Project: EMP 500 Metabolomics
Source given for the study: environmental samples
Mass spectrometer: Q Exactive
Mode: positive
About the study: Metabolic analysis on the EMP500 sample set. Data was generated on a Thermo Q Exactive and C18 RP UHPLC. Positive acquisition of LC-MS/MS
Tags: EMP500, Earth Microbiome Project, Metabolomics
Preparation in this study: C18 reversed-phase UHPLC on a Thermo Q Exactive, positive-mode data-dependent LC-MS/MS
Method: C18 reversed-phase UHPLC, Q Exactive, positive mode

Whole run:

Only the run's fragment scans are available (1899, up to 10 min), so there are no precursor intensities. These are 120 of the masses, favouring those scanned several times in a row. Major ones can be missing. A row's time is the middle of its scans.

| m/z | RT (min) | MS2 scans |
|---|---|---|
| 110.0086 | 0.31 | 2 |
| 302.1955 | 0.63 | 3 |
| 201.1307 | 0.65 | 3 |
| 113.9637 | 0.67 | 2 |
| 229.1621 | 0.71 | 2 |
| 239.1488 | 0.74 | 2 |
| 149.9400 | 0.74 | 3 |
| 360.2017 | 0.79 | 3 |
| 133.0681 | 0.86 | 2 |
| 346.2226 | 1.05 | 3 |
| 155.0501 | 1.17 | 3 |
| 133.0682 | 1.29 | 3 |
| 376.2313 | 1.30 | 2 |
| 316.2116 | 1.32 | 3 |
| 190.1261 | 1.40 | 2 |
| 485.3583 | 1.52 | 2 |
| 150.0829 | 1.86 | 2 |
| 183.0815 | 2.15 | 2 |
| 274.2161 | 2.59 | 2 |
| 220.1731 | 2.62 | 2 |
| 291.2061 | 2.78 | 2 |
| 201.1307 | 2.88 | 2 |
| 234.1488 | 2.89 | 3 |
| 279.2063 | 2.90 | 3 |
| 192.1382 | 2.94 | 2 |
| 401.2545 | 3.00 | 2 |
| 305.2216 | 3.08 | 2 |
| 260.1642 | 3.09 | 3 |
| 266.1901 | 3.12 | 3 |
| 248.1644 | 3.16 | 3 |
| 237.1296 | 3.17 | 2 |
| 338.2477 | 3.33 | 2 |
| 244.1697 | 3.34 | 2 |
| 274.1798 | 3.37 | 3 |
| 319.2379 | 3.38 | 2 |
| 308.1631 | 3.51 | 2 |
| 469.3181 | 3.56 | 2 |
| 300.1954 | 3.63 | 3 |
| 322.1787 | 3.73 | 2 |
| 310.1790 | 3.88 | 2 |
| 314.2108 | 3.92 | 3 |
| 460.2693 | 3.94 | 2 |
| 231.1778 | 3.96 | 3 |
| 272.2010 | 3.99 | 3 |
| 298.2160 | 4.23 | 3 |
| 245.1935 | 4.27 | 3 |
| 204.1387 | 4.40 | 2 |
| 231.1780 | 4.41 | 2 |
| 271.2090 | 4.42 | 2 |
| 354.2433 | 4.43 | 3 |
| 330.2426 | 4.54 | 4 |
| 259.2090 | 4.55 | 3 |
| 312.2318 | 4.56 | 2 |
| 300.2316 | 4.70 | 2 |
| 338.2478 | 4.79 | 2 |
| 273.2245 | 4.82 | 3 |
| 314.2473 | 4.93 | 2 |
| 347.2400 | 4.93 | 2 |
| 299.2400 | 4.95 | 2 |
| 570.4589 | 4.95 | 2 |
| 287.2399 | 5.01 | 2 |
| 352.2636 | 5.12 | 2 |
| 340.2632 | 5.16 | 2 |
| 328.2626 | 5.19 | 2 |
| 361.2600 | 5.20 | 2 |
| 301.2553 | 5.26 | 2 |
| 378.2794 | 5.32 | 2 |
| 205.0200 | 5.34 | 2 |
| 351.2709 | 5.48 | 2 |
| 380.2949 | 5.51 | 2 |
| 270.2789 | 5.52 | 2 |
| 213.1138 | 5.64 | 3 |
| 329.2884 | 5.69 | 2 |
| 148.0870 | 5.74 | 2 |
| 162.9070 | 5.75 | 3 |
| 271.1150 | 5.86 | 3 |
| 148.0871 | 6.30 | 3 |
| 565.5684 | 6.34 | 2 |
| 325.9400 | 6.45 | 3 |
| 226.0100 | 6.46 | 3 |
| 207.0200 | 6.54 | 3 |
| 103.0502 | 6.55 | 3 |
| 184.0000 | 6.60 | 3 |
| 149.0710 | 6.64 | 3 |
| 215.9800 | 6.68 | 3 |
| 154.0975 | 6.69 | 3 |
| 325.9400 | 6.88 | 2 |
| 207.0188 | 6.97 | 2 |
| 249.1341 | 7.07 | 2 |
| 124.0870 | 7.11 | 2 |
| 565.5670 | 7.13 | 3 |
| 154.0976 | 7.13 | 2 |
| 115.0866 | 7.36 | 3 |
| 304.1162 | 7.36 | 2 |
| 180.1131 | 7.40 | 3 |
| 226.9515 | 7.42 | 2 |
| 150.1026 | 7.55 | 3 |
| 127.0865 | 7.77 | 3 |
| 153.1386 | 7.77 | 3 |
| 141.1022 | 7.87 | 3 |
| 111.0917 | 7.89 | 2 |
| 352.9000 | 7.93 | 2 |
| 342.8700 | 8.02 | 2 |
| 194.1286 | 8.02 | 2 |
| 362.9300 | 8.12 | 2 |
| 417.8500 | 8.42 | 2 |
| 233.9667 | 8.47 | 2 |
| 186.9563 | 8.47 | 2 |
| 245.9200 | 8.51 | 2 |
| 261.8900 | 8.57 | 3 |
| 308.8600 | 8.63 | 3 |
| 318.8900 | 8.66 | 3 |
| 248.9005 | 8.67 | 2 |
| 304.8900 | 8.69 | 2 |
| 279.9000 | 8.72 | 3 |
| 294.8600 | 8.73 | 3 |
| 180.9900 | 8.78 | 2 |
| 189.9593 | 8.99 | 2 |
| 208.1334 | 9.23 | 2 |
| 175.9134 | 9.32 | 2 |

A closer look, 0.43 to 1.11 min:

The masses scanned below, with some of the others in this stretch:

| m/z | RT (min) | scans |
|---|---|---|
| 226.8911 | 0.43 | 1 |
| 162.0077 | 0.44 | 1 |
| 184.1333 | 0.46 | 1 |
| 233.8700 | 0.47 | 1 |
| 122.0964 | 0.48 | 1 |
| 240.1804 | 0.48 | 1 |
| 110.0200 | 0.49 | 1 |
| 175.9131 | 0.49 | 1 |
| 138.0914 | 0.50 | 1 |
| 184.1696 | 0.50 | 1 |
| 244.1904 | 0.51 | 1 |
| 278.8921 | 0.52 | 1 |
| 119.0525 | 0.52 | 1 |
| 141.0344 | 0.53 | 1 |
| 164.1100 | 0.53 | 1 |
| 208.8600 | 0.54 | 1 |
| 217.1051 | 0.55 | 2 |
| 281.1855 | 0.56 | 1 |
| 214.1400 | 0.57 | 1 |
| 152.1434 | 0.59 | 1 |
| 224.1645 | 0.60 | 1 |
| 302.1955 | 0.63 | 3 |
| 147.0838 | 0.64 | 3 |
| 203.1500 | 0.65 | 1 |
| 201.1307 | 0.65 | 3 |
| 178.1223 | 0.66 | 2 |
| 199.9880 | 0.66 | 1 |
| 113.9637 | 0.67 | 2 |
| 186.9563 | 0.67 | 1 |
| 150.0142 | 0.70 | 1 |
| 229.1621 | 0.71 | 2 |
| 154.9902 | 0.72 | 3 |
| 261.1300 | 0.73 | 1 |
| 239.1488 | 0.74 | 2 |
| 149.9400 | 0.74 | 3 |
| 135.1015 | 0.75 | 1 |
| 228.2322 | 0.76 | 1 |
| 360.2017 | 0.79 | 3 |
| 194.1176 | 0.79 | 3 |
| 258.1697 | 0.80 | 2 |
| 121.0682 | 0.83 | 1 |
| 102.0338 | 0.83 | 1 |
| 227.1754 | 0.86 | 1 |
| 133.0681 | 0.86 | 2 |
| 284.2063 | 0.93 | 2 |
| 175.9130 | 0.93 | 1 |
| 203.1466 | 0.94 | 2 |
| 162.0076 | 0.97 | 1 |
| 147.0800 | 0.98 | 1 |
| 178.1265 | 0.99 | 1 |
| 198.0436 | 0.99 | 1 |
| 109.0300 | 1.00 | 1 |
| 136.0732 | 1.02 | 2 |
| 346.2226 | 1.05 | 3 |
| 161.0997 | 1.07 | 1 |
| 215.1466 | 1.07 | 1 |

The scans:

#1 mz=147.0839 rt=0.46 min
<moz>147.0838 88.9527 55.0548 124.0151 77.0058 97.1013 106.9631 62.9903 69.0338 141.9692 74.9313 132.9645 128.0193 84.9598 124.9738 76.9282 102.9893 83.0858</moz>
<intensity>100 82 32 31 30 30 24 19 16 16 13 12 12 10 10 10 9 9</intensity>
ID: Ion C7H15OS+, likely [M+H]+ of C7H14OS; structure open.

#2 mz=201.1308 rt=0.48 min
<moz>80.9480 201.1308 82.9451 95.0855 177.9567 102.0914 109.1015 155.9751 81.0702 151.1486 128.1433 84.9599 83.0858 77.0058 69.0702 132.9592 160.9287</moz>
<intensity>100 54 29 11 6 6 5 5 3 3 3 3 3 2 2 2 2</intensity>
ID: Ion formula C11H21OS+; adduct and structure open. A better scan would help confirm this. Some main peaks are unassigned, so the spectrum may be mixed.

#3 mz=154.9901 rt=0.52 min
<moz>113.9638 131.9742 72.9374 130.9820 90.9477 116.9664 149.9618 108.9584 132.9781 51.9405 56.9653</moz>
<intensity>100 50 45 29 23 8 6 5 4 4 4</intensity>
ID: Likely inorganic or metal-containing ion. Confidence 0.80.

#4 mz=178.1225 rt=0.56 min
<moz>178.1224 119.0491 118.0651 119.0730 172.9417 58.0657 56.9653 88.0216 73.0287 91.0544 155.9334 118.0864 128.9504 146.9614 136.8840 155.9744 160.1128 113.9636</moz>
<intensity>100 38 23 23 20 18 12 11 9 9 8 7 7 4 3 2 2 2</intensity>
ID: Ion C11H16NO+, likely [M+H]+ of C11H15NO; structure open. Confidence 0.95.
Peak assignments:
178.1224 precursor
160.1128 C11H14N+ loss of H2O
119.0730 C8H9N+•
119.0491 C8H7O+ loss of C3H9N
118.0651 C8H8N+ loss of C3H8O
91.0544 C7H7+ loss of C4H9NO
58.0657 C3H8N+
Chance of each structure for C11H16NO [M]+:
11% trimethyl(phenacyl)azanium, C[N+](C)(C)CC(=O)c1ccccc1
89% none of these

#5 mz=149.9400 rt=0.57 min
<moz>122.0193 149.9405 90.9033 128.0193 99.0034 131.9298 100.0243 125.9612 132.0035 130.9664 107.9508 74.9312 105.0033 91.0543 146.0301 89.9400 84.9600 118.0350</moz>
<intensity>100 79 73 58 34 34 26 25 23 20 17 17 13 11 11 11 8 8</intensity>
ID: Likely inorganic or metal-containing ion. Confidence 0.80.

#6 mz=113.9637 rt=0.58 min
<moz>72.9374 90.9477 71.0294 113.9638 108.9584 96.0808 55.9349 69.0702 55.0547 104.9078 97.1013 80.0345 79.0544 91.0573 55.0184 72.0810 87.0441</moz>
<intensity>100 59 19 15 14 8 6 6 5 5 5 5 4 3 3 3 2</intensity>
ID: Probably not a sample metabolite as such: iron adduct ion, FeC2H4NO+. Confidence 0.97.

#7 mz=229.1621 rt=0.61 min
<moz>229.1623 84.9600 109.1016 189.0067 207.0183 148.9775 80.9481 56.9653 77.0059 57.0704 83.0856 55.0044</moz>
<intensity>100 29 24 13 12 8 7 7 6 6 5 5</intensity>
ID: Ion formula probably C13H25OS+. A better scan would help confirm this.

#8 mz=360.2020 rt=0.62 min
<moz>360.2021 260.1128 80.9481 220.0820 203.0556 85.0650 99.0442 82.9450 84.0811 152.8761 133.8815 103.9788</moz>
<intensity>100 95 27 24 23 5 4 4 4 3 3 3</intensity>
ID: Ion C17H30NO7+, likely [M+H]+ of C17H29NO7; structure open. A better scan would help confirm this. Confidence 0.85.
Peak assignments:
360.2021 precursor
260.1128 C11H18NO6+
220.0820 C8H14NO6+
203.0556 C8H11O6+
99.0442 C5H7O2+
85.0650 C5H9O+
Chance of each structure for C17H29NO7 [M+H]+:
11% CC1(C)CC(OC(=O)CC(CC(=O)O)C(=O)O)CC(C)(C)N1CCO (in silico)
89% none of these

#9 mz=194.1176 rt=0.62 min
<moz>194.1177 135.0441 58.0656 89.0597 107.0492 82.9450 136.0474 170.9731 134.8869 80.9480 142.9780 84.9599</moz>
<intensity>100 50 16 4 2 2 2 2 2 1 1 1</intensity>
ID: Ion C11H16NO2+, likely [M]+ of C11H16NO2; structure open. Confidence 0.87.
Peak assignments:
194.1177 precursor
135.0441 C8H7O2+ loss of C3H9N
107.0492 C7H7O+ loss of C4H9NO
58.0656 C3H8N+
Chance of each structure for C11H16NO2 [M]+:
57% (4-carboxyphenyl)methyl-trimethylazanium, C[N+](C)(C)Cc1ccc(C(=O)O)cc1
6% (3-carboxyphenyl)methyl-trimethylazanium, C[N+](C)(C)Cc1cccc(C(=O)O)c1
37% none of these

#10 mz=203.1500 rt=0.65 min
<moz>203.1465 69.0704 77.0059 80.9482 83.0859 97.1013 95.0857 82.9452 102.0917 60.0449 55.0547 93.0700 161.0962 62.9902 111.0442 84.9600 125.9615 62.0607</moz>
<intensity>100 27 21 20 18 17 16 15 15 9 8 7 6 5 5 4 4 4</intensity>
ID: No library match. Formula: undetermined. Low-mass fragments fit 93.0700 C7H9+, 62.0607 C2H8NO+, 60.0449 C2H6NO+.

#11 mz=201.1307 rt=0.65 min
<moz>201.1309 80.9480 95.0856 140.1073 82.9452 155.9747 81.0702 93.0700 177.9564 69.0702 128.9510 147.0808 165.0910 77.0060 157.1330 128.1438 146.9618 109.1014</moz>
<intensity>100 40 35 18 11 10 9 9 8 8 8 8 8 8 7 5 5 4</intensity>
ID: Ion formula C11H21OS+; adduct and structure open. A better scan would help confirm this.

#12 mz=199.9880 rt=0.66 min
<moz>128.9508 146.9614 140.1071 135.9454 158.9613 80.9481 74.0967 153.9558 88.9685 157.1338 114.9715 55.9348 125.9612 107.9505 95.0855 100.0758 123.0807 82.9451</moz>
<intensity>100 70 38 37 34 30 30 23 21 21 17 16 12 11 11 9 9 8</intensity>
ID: Likely inorganic or metal-containing ion. Confidence 0.80.

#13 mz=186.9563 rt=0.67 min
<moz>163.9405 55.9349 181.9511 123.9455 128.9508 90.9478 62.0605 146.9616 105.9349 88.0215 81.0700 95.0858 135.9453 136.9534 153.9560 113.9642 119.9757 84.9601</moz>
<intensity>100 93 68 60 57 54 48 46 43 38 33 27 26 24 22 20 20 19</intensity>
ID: Likely inorganic or metal-containing ion. Confidence 0.80.

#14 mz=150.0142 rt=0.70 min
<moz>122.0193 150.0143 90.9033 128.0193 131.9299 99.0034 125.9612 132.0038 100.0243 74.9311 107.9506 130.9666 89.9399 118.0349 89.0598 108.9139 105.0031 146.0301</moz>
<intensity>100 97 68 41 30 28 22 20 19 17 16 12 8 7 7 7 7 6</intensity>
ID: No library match. Formula: undetermined. Losses from the precursor: H2O to 132.0038, CO to 122.0193.

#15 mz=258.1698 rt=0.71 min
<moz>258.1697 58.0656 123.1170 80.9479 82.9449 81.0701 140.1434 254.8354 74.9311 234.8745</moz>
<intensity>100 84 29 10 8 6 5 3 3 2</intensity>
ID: Ion C13H24NO4+, likely [M+H]+ of C13H23NO4; structure open. Confidence 0.97.
Peak assignments:
258.1697 precursor
140.1434 C9H18N+
123.1170 C9H15+
81.0701 C6H9+
58.0656 C3H8N+
Chance of each structure for C13H23NO4 [M+H]+:
39% 4-oxo-4-(2,2,6,6-tetramethylpiperidin-4-yl)oxybutanoic acid, CC1(C)CC(OC(=O)CCC(=O)O)CC(C)(C)N1
7% COC(=O)CC(=O)OC1CC(C)(C)NC(C)(C)C1
54% none of these

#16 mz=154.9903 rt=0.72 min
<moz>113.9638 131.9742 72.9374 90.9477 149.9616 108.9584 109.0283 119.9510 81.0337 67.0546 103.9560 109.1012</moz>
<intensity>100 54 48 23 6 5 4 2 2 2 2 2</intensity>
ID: Likely inorganic or metal-containing ion. Confidence 0.80.

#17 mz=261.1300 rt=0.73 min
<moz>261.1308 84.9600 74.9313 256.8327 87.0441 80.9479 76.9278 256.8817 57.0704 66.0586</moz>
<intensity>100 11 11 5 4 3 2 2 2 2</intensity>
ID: Ion formula probably C10H22NaO6+. This ion alone may not settle the call.

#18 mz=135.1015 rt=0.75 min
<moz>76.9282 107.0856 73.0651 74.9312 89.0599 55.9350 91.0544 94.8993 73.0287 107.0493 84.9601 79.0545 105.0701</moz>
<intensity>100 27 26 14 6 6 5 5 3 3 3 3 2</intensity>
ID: Ion formula C6H15O3+; adduct and structure open. Some main peaks are unassigned, so the spectrum may be mixed.

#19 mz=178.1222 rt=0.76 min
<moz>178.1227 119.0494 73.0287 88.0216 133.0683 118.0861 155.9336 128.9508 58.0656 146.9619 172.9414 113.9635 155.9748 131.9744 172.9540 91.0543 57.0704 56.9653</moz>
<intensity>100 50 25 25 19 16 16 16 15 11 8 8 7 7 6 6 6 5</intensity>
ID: Ion formula probably C11H16NO+.

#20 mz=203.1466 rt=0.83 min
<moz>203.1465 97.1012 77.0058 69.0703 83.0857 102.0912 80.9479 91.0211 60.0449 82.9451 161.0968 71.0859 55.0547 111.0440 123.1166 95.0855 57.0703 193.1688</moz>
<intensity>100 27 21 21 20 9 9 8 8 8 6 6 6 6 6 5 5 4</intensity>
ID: Ion C11H23OS+, likely [M+H]+ of C11H22OS; structure open. Confidence 0.74.
Peak assignments:
203.1465 precursor
123.1166 C9H15+
97.1012 C7H13+
95.0855 C7H11+
91.0211 C3H7OS+
83.0857 C6H11+
77.0058 C2H5OS+
71.0859 C5H11+
69.0703 C5H9+
57.0703 C4H9+
55.0547 C4H7+
Chance of each structure for C11H22OS [M+H]+:
14% CCCCCCCCCCC=S=O (in silico)
86% none of these

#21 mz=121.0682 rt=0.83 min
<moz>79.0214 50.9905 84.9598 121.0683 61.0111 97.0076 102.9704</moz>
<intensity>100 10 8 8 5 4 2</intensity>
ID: Ion C5H13OS+, likely [M+H]+ of C5H12OS; structure open. Confidence 0.95.
Peak assignments:
121.0683 precursor
79.0214 C2H7OS+ loss of C3H6
61.0111 C2H5S+ loss of C3H8O
50.9905 H3OS+ loss of C5H10

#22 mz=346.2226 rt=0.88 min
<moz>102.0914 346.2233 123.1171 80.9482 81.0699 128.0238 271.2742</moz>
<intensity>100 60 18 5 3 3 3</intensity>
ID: Ion C17H32NO6+, likely [M+H]+ of C17H31NO6; structure open. Confidence 0.97.
Peak assignments:
346.2233 precursor
123.1171 C9H15+
102.0914 C5H12NO+
Chance of each structure for C17H31NO6 [M+H]+:
16% CC1(C)CC(OC(=O)CCC(=O)OCCO)CC(C)(C)N1CCO (in silico)
5% CC1(C)CC(OCCOC(=O)CCC(=O)O)CC(C)(C)N1CCO (in silico)
79% none of these

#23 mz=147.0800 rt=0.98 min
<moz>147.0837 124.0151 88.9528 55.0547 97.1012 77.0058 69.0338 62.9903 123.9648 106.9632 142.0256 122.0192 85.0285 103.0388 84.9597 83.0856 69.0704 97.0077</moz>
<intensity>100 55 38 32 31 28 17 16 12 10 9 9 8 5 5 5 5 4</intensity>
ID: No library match. Formula: undetermined. Losses from the precursor: C6H6 to 69.0338. Low-mass fragments fit 97.1012 C7H13+, 83.0856 C6H11+, 69.0704 C5H9+, 55.0547 C4H7+.

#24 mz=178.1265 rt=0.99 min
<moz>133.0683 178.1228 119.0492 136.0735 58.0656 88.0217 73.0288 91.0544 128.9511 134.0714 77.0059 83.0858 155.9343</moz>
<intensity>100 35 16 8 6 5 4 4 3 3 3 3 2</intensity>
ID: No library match. Formula candidates: C8H20NOS+, score 0.49. Losses from the precursor: C2H7N to 133.0683. Low-mass fragments fit 58.0656 C3H8N+.

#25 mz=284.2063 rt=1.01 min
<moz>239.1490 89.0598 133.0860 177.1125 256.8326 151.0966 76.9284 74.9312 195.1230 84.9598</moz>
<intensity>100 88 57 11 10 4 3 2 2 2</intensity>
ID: Ion C12H30NO6+, likely [M+NH4]+ of C12H26O6; structure open. Confidence 0.92. Class: Organooxygen compounds.
Peak assignments:
239.1490 C10H23O6+ loss of C2H7N
151.0966 C6H15O4+
133.0860 C6H13O3+
89.0598 C4H9O2+
Chance of each structure for C12H26O6 [M+NH4]+:
54% 3,6,9,12,15-Pentaoxaheptadecan-1-ol, CCOCCOCCOCCOCCOCCO
46% none of these

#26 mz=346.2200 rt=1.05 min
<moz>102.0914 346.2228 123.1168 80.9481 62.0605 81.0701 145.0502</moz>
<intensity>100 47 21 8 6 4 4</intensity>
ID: Ion C17H32NO6+, likely [M+H]+ of C17H31NO6; structure open. Confidence 0.98.
Peak assignments:
346.2228 precursor
123.1168 C9H15+
102.0914 C5H12NO+
81.0701 C6H9+
62.0605 C2H8NO+
Chance of each structure for C17H31NO6 [M+H]+:
16% CC1(C)CC(OC(=O)CCC(=O)OCCO)CC(C)(C)N1CCO (in silico)
5% CC1(C)CC(OCCOC(=O)CCC(=O)O)CC(C)(C)N1CCO (in silico)
79% none of these

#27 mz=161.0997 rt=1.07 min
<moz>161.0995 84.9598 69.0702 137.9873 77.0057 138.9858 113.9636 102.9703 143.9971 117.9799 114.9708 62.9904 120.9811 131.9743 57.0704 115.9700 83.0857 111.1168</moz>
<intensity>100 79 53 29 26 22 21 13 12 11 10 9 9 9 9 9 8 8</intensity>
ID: Ion C8H17OS+, likely [M+H]+ of C8H16OS; structure open. Some main peaks are unassigned, so the spectrum may be mixed.

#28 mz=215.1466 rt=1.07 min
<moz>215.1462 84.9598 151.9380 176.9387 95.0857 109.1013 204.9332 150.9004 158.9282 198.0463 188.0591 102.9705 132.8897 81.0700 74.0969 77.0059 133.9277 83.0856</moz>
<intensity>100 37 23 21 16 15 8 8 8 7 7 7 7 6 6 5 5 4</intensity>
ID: Ion formula probably C12H23OS+. This spectrum alone may not be enough to confirm it.

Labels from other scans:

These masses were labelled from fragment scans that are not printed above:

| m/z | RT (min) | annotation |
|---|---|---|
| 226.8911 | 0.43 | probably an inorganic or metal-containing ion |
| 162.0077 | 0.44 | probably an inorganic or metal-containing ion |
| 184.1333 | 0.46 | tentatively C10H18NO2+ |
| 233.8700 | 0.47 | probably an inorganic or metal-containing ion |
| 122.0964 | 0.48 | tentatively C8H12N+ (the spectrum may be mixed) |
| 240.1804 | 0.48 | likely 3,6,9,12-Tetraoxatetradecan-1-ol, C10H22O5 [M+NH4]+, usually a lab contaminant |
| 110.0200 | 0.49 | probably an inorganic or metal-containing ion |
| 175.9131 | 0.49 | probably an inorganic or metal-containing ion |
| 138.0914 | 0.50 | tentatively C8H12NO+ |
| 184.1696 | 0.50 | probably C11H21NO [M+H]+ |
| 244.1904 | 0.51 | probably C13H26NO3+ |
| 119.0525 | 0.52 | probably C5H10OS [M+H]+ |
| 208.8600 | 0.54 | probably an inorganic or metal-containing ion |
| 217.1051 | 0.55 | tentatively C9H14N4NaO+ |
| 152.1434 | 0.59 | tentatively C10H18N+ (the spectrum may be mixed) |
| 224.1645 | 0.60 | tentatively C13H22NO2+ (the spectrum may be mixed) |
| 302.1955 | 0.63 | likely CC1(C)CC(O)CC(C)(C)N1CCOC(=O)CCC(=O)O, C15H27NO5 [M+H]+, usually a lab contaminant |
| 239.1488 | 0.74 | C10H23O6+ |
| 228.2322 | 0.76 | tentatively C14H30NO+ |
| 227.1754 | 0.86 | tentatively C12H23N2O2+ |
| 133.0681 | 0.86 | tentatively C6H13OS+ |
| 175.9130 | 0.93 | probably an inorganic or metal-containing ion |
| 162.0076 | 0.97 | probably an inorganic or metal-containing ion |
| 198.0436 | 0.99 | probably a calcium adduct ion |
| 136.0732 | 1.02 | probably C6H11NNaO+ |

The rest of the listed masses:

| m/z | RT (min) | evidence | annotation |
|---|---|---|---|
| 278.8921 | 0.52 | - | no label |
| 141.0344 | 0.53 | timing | probably [M+Na]+ of the molecule that gives 119.0525 (C5H10OS) |
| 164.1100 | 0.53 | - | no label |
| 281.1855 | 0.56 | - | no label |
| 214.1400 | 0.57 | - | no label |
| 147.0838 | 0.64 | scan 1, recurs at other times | probably C7H14OS [M+H]+ (perhaps background, or a peak's tail) |
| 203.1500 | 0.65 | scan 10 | no label |
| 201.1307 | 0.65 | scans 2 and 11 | probably C11H21OS+ (the spectrum may be mixed) |
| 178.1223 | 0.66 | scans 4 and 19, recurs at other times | probably C11H15NO [M+H]+ (perhaps background, or a peak's tail) |
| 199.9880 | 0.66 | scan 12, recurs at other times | probably an inorganic or metal-containing ion (perhaps background, or a peak's tail) |
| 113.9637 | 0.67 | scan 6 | probably an iron adduct ion |
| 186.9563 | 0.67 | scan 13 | probably an inorganic or metal-containing ion |
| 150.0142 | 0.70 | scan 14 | no label |
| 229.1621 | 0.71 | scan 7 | tentatively C13H25OS+ |
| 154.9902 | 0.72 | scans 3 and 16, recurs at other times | probably an inorganic or metal-containing ion (perhaps background, or a peak's tail) |
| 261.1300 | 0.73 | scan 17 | tentatively C10H22NaO6+ |
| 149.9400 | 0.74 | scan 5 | probably an inorganic or metal-containing ion |
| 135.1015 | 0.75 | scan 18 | probably C6H15O3+ (the spectrum may be mixed) |
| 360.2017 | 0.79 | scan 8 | probably C17H29NO7 [M+H]+ |
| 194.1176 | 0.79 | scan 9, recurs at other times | probably C11H16NO2 [M]+ (perhaps background, or a peak's tail) |
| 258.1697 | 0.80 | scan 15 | probably C13H23NO4 [M+H]+ |
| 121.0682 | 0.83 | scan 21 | probably C5H12OS [M+H]+ |
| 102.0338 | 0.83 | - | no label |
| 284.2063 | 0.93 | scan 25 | probably C12H26O6 [M+NH4]+ |
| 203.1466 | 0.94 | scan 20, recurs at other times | probably C11H22OS [M+H]+ (perhaps background, or a peak's tail) |
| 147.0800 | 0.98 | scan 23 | no label |
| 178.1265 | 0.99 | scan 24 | no label |
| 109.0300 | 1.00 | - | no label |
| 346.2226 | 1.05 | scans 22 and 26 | probably C17H31NO6 [M+H]+ |
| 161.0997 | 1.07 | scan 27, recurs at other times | probably C8H16OS [M+H]+ (the spectrum may be mixed) (perhaps background, or a peak's tail) |
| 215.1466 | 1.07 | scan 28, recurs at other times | tentatively C12H23OS+ (perhaps background, or a peak's tail) |

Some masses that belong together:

- At 0.52 min, 2 masses probably come from one molecule, C5H10OS: 119.0525 [M+H]+ and 141.0344 [M+Na]+.